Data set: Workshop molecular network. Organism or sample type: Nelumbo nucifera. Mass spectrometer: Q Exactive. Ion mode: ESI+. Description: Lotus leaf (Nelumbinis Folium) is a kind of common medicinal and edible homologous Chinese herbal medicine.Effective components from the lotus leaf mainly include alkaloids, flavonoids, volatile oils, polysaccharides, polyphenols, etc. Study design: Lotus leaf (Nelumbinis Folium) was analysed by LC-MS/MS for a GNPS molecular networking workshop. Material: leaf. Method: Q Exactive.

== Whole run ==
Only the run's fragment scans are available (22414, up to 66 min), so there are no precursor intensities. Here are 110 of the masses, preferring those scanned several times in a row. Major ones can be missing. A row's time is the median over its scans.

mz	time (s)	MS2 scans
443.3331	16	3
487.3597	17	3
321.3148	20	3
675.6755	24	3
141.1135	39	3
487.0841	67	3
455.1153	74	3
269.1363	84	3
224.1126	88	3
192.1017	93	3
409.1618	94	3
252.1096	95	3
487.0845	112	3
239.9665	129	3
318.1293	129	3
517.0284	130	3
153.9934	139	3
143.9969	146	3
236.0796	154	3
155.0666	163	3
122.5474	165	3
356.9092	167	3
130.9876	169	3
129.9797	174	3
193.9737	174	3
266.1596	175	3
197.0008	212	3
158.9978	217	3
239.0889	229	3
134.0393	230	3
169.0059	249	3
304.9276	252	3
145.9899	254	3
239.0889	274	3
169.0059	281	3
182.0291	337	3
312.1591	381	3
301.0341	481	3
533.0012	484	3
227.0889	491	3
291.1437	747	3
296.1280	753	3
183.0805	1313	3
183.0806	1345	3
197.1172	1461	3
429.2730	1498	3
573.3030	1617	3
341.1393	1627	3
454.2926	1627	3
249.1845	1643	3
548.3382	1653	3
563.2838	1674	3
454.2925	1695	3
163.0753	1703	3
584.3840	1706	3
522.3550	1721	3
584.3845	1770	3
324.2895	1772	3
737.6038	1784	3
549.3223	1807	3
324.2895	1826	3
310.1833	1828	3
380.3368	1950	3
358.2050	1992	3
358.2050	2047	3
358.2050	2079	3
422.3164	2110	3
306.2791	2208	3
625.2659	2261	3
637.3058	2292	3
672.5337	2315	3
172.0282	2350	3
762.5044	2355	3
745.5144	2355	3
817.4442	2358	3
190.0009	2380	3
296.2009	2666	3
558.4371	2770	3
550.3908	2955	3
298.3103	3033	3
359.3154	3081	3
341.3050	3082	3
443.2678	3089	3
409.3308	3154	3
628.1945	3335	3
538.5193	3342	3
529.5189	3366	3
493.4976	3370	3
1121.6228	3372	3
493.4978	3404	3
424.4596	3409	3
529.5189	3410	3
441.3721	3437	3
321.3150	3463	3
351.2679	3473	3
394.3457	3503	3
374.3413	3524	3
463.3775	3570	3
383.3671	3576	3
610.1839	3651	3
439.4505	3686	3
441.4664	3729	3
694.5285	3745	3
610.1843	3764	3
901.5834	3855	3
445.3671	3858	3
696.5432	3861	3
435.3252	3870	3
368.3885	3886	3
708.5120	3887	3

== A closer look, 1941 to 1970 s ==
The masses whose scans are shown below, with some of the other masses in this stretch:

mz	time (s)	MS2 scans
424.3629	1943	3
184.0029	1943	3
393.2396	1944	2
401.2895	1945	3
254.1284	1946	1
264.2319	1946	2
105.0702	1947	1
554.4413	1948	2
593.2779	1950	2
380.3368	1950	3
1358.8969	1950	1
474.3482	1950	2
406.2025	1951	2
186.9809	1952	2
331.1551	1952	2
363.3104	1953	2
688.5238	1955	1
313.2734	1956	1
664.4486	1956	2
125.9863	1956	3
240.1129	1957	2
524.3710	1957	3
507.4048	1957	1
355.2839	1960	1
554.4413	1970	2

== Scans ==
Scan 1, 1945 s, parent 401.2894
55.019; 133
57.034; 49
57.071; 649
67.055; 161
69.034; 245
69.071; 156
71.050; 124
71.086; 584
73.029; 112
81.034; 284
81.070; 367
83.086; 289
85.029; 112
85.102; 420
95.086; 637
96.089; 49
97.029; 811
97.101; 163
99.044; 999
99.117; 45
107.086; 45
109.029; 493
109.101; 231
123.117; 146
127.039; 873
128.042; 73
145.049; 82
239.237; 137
The ion is C22H41O6+. (p = 1.00).
Fragment ions:
239.237 = C16H31O+
145.049 = C6H9O4+
127.039 = C6H7O3+
123.117 = C9H15+
109.101 = C8H13+
109.029 = C6H5O2+
107.086 = C8H11+
99.117 = C7H15+
99.044 = C5H7O2+
97.101 = C7H13+
97.029 = C5H5O2+
95.086 = C7H11+
85.102 = C6H13+
85.029 = C4H5O2+
83.086 = C6H11+
81.070 = C6H9+
81.034 = C5H5O+
73.029 = C3H5O2+
71.086 = C5H11+
71.050 = C4H7O+
69.071 = C5H9+
69.034 = C4H5O+
67.055 = C5H7+
57.071 = C4H9+
57.034 = C3H5O+
55.019 = C3H3O+

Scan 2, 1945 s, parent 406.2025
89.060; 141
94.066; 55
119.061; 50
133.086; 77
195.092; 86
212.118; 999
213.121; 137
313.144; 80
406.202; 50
The ion is C26H24N5+. (p = 0.98).
Fragment ions:
406.202 = C26H24N5+ (precursor)
212.118 = C13H14N3+
195.092 = C13H11N2+
119.061 = C7H7N2+
94.066 = C6H8N+

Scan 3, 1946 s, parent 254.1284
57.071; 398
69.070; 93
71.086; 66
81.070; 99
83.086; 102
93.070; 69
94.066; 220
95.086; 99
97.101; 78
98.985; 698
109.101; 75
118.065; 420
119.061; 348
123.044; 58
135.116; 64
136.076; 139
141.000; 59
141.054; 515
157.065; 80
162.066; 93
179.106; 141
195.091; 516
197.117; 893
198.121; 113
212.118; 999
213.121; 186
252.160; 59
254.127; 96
C15H16N3O+; most likely C15H15N3O as [M+H]+. No structure assigned. (p = 0.91). Class: Benzene and substituted derivatives.
Fragment ions:
254.127 = C15H16N3O+ (precursor)
212.118 = C13H14N3+ (loss of C2H2O)
195.091 = C13H11N2+ (loss of C2H5NO)
179.106 = C9H13N3O+•
162.066 = C8H8N3O+ (loss of C7H8)
157.065 = C11H9O+ (loss of C4H7N3)
136.076 = C8H10NO+
119.061 = C7H7N2+
118.065 = C8H8N+
95.086 = C7H11+
94.066 = C6H8N+
93.070 = C7H9+
83.086 = C6H11+
81.070 = C6H9+
71.086 = C5H11+
69.070 = C5H9+
57.071 = C4H9+
Candidates for C15H15N3O [M+H]+, with the chance of each:
N-(N,N'-diphenylcarbamimidoyl)acetamide, CC(=O)NC(=Nc1ccccc1)Nc1ccccc1, p=0.12
CC(=O)N(C(N)=Nc1ccccc1)c1ccccc1 (in silico), p=0.04
other, p=0.84

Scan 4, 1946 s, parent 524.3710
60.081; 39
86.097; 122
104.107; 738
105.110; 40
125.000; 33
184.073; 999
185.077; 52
LPC 18:0, C26H54NO7P, [M+H]+; lysophosphatidylcholine by its class-specific fragments.
Fragment ions:
184.073 = C5H15NO4P+
104.107 = C5H14NO+
86.097 = C5H12N+

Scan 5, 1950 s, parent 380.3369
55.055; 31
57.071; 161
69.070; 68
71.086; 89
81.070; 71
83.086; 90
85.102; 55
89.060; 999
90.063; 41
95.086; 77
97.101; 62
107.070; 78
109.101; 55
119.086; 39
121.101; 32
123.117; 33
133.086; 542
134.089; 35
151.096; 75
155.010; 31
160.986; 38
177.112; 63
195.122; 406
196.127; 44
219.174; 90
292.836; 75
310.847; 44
Likely 3,6,9,12-Tetraoxatetracosan-1-ol, CCCCCCCCCCCCOCCOCCOCCOCCO or a close isomer (C20H42O5, [M+NH4]+). (p = 0.81).
Fragment ions:
195.122 = C8H19O5+
151.096 = C6H15O4+
109.101 = C8H13+
107.070 = C4H11O3+
97.101 = C7H13+
95.086 = C7H11+
85.102 = C6H13+
83.086 = C6H11+
81.070 = C6H9+
71.086 = C5H11+
69.070 = C5H9+
57.071 = C4H9+
Candidates for C20H42O5 [M+NH4]+, with the chance of each:
3,6,9,12-Tetraoxatetracosan-1-ol, CCCCCCCCCCCCOCCOCCOCCOCCO, p=0.40
other, p=0.60

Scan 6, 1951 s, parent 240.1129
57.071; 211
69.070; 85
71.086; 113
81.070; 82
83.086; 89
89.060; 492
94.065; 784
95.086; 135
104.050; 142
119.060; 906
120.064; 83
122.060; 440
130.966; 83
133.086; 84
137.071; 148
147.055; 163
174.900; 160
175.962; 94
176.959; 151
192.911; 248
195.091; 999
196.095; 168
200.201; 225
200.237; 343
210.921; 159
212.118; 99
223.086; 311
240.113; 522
C14H14N3O+; most likely C14H13N3O as [M+H]+. No structure assigned. (p = 0.95).
Fragment ions:
240.113 = C14H14N3O+ (precursor)
223.086 = C14H11N2O+ (loss of NH3)
212.118 = C13H14N3+ (loss of CO)
195.091 = C13H11N2+ (loss of CH3NO)
147.055 = C8H7N2O+ (loss of C6H7N)
137.071 = C7H9N2O+
122.060 = C7H8NO+
119.060 = C7H7N2+
104.050 = C7H6N+
94.065 = C6H8N+
81.070 = C6H9+
69.070 = C5H9+
57.071 = C4H9+

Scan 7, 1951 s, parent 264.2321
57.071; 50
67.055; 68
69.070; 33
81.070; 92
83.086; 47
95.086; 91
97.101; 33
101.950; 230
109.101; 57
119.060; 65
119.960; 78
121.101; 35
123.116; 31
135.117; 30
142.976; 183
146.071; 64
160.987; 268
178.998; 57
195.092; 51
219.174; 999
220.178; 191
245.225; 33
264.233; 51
The ion is C17H30NO+. (p = 0.92).
Fragment ions:
264.233 = C17H30NO+ (precursor)
219.174 = C15H23O+ (loss of C2H7N)
109.101 = C8H13+
95.086 = C7H11+
83.086 = C6H11+
81.070 = C6H9+
67.055 = C5H7+
57.071 = C4H9+

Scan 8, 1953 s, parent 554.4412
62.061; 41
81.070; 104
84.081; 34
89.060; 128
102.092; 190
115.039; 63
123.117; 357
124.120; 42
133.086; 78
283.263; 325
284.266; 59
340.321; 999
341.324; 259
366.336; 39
The ion is C32H60NO6+. (p = 0.96). Class: Fatty Acyls.
Fragment ions:
340.321 = C21H42NO2+
283.263 = C18H35O2+
123.117 = C9H15+
115.039 = C5H7O3+
102.092 = C5H12NO+
81.070 = C6H9+
62.061 = C2H8NO+

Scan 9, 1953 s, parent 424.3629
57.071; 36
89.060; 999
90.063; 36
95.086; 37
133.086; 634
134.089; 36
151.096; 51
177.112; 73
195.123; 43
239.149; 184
Laureth-5, CCCCCCCCCCCCOCCOCCOCCOCCOCCO or a close isomer (C22H46O6, [M+NH4]+). (p = 0.90).
Fragment ions:
239.149 = C10H23O6+
195.123 = C8H19O5+
151.096 = C6H15O4+
Candidates for C22H46O6 [M+NH4]+, with the chance of each:
Laureth-5, CCCCCCCCCCCCOCCOCCOCCOCCOCCO, p=0.39
other, p=0.61

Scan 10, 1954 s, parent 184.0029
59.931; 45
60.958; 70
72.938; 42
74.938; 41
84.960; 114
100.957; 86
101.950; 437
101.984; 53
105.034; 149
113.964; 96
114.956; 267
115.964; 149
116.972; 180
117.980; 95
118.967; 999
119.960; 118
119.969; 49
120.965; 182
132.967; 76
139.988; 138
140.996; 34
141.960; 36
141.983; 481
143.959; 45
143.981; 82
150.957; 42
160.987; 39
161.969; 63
Reads as inorganic or metal-containing ion. (p = 0.80)

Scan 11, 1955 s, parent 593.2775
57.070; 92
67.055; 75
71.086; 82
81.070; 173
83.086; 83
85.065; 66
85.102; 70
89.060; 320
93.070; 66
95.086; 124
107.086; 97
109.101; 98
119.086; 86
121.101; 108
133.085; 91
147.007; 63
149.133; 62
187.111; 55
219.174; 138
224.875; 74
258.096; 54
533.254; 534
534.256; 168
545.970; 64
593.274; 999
Fragments with one fitting formula: 149.133 C11H17+, 121.101 C9H13+, 119.086 C9H11+, 109.101 C8H13+, 107.086 C8H11+, 95.086 C7H11+, 93.070 C7H9+, 89.060 C4H9O2+, 85.102 C6H13+, 85.065 C5H9O+, 83.086 C6H11+, 81.070 C6H9+, 67.055 C5H7+, 57.070 C4H9+. Formula: undetermined. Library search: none.

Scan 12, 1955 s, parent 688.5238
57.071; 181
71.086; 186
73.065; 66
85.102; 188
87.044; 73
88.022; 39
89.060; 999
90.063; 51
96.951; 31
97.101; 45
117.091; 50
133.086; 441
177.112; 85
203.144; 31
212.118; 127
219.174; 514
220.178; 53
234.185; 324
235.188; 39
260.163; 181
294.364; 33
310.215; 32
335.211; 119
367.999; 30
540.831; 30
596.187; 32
Fragments with one fitting formula: 133.086 C6H13O3+, 117.091 C6H13O2+, 89.060 C4H9O2+, 87.044 C4H7O2+, 85.102 C6H13+, 73.065 C4H9O+, 71.086 C5H11+. Formula: undetermined. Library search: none.

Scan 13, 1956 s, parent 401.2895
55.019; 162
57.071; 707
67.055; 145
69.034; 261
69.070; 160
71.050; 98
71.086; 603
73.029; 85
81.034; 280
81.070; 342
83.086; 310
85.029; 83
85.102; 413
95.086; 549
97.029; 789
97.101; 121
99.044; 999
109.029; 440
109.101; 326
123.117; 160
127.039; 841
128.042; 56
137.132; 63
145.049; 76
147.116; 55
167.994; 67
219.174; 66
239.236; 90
The ion is C22H41O6+. (p = 1.00).
Fragment ions:
239.236 = C16H31O+
219.174 = C15H23O+
147.116 = C11H15+
145.049 = C6H9O4+
137.132 = C10H17+
127.039 = C6H7O3+
123.117 = C9H15+
109.101 = C8H13+
109.029 = C6H5O2+
99.044 = C5H7O2+
97.101 = C7H13+
97.029 = C5H5O2+
95.086 = C7H11+
85.102 = C6H13+
85.029 = C4H5O2+
83.086 = C6H11+
81.070 = C6H9+
81.034 = C5H5O+
73.029 = C3H5O2+
71.086 = C5H11+
71.050 = C4H7O+
69.070 = C5H9+
69.034 = C4H5O+
67.055 = C5H7+
57.071 = C4H9+
55.019 = C3H3O+

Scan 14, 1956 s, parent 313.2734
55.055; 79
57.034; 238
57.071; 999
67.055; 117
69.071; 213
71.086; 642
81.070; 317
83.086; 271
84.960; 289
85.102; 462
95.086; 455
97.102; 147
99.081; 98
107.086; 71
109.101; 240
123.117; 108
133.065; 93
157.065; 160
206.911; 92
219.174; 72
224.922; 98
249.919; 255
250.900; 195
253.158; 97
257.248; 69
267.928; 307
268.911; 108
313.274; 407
Likely the lipid MG 16:0 (C19H38O4, [M+H-H2O]+). (p = 0.87).
Fragment ions:
313.274 = C19H37O3+ (precursor)
257.248 = C16H33O2+ (loss of C3H4O)
123.117 = C9H15+
109.101 = C8H13+
107.086 = C8H11+
99.081 = C6H11O+
97.102 = C7H13+
95.086 = C7H11+
85.102 = C6H13+
83.086 = C6H11+
81.070 = C6H9+
71.086 = C5H11+
69.071 = C5H9+
67.055 = C5H7+
57.071 = C4H9+
57.034 = C3H5O+
55.055 = C4H7+

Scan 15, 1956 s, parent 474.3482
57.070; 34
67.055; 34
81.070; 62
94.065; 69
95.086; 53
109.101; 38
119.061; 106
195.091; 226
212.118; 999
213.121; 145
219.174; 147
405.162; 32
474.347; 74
Fragments with one fitting formula: 119.061 C7H7N2+, 95.086 C7H11+, 94.065 C6H8N+, 81.070 C6H9+. Formula: undetermined. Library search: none.

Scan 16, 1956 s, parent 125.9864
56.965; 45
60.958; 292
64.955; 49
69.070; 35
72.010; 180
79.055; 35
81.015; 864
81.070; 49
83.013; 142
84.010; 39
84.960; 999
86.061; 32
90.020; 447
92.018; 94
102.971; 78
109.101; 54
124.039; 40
Formula: undetermined. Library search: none.

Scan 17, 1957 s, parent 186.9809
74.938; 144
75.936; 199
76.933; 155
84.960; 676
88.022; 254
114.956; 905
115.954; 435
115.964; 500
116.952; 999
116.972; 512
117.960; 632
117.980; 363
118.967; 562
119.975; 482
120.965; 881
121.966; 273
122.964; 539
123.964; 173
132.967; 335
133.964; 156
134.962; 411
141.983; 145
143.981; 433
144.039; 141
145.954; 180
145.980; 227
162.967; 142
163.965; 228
Reads as inorganic or metal-containing ion. (p = 0.80)

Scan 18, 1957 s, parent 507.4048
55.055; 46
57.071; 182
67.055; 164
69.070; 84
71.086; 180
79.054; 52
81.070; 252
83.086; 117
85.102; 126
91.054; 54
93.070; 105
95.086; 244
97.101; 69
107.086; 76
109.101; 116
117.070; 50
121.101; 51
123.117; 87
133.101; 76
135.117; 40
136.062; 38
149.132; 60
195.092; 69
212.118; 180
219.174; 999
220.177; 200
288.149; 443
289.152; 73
Fragments with one fitting formula: 133.101 C10H13+, 123.117 C9H15+, 121.101 C9H13+, 109.101 C8H13+, 107.086 C8H11+, 97.101 C7H13+, 95.086 C7H11+, 93.070 C7H9+, 91.054 C7H7+, 85.102 C6H13+, 83.086 C6H11+, 81.070 C6H9+, 79.054 C6H7+, 69.070 C5H9+. Formula: undetermined. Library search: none.

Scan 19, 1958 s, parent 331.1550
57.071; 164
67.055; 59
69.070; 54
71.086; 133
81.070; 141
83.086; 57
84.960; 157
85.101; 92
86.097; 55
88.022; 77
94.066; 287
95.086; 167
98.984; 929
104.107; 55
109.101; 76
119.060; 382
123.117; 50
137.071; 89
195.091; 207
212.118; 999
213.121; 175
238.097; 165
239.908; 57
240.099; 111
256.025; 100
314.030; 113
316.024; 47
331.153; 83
Ion formula probably C20H19N4O+. (p = 0.69).
Fragment ions:
331.153 = C20H19N4O+ (precursor)
238.097 = C14H12N3O+ (loss of C6H7N)
212.118 = C13H14N3+
195.091 = C13H11N2+
137.071 = C7H9N2O+
119.060 = C7H7N2+
109.101 = C8H13+
95.086 = C7H11+
94.066 = C6H8N+
83.086 = C6H11+
81.070 = C6H9+
71.086 = C5H11+
69.070 = C5H9+
67.055 = C5H7+
57.071 = C4H9+
Candidates for C20H18N4O [M+H]+, with the chance of each:
1-(N,N'-diphenylcarbamimidoyl)-3-phenylurea, O=C(NC(=Nc1ccccc1)Nc1ccccc1)Nc1ccccc1, p=0.33
other, p=0.67

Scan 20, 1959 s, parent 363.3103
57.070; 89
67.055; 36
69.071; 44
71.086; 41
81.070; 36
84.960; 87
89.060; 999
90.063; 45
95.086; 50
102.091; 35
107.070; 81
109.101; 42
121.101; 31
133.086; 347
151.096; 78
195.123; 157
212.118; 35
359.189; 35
Comes out with scan 5, and the two masses fit one molecule, C20H42O5, as [M+NH4]+ there and [M+H]+ here. So this ion is probably C20H43O5+.
Fragment ions:
195.123 = C8H19O5+
151.096 = C6H15O4+
109.101 = C8H13+
107.070 = C4H11O3+
95.086 = C7H11+
71.086 = C5H11+
69.071 = C5H9+
57.070 = C4H9+

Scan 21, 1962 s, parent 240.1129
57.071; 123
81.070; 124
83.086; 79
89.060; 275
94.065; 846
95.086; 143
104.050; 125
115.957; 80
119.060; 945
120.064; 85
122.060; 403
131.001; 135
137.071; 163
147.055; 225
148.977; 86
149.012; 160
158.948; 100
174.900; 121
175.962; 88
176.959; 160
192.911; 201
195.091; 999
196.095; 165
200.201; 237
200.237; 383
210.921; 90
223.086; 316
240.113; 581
C14H14N3O+; most likely C14H13N3O as [M+H]+. No structure assigned. (p = 0.95).
Fragment ions:
240.113 = C14H14N3O+ (precursor)
223.086 = C14H11N2O+ (loss of NH3)
195.091 = C13H11N2+ (loss of CH3NO)
147.055 = C8H7N2O+ (loss of C6H7N)
137.071 = C7H9N2O+
122.060 = C7H8NO+
119.060 = C7H7N2+
104.050 = C7H6N+
94.065 = C6H8N+
81.070 = C6H9+
57.071 = C4H9+

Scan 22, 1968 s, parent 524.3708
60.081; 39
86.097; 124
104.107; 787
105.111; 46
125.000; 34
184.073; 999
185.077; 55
lysophosphatidylcholine; LPC 18:0; C26H54NO7P; [M+H]+.
Fragment ions:
184.073 = C5H15NO4P+
104.107 = C5H14NO+
86.097 = C5H12N+

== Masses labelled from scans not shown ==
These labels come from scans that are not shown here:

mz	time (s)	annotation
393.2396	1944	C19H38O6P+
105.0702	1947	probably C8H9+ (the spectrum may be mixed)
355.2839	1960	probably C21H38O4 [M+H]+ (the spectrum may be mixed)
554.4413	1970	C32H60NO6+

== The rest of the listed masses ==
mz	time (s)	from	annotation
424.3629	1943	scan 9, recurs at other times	Laureth-5 or an isomer, C22H46O6 [M+NH4]+, usually a lab contaminant (perhaps background, or a peak's tail)
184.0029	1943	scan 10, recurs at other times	probably an inorganic or metal-containing ion (perhaps background, or a peak's tail)
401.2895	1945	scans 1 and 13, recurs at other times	C22H41O6+ (perhaps background, or a peak's tail)
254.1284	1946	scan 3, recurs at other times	probably C15H15N3O [M+H]+ (perhaps background, or a peak's tail)
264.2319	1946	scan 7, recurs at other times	C17H30NO+ (perhaps background, or a peak's tail)
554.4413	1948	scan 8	C32H60NO6+
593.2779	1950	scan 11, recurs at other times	no label (perhaps background, or a peak's tail)
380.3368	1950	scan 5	likely 3,6,9,12-Tetraoxatetracosan-1-ol or an isomer, C20H42O5 [M+NH4]+, usually a lab contaminant
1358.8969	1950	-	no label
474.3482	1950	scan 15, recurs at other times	no label (perhaps background, or a peak's tail)
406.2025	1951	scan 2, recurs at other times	C26H24N5+ (perhaps background, or a peak's tail)
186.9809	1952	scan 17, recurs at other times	probably an inorganic or metal-containing ion (perhaps background, or a peak's tail)
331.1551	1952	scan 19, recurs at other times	tentatively C20H19N4O+ (perhaps background, or a peak's tail)
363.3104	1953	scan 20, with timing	probably [M+H]+ of the molecule that gives 380.3368 (likely 3,6,9,12-Tetraoxatetracosan-1-ol or an isomer), usually a lab contaminant
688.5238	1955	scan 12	no label
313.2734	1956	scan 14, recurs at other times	likely MG 16:0, C19H38O4 [M+H-H2O]+ (perhaps background, or a peak's tail)
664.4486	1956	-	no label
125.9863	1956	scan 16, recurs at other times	no label (perhaps background, or a peak's tail)
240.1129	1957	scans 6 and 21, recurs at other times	probably C14H13N3O [M+H]+ (perhaps background, or a peak's tail)
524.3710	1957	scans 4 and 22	LPC 18:0, C26H54NO7P [M+H]+
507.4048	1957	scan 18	no label

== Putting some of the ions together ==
- At 1950 s, 2 masses probably come from one molecule, likely 3,6,9,12-Tetraoxatetracosan-1-ol or an isomer (C20H42O5), usually a lab contaminant: 380.3368 [M+NH4]+ and 363.3104 [M+H]+.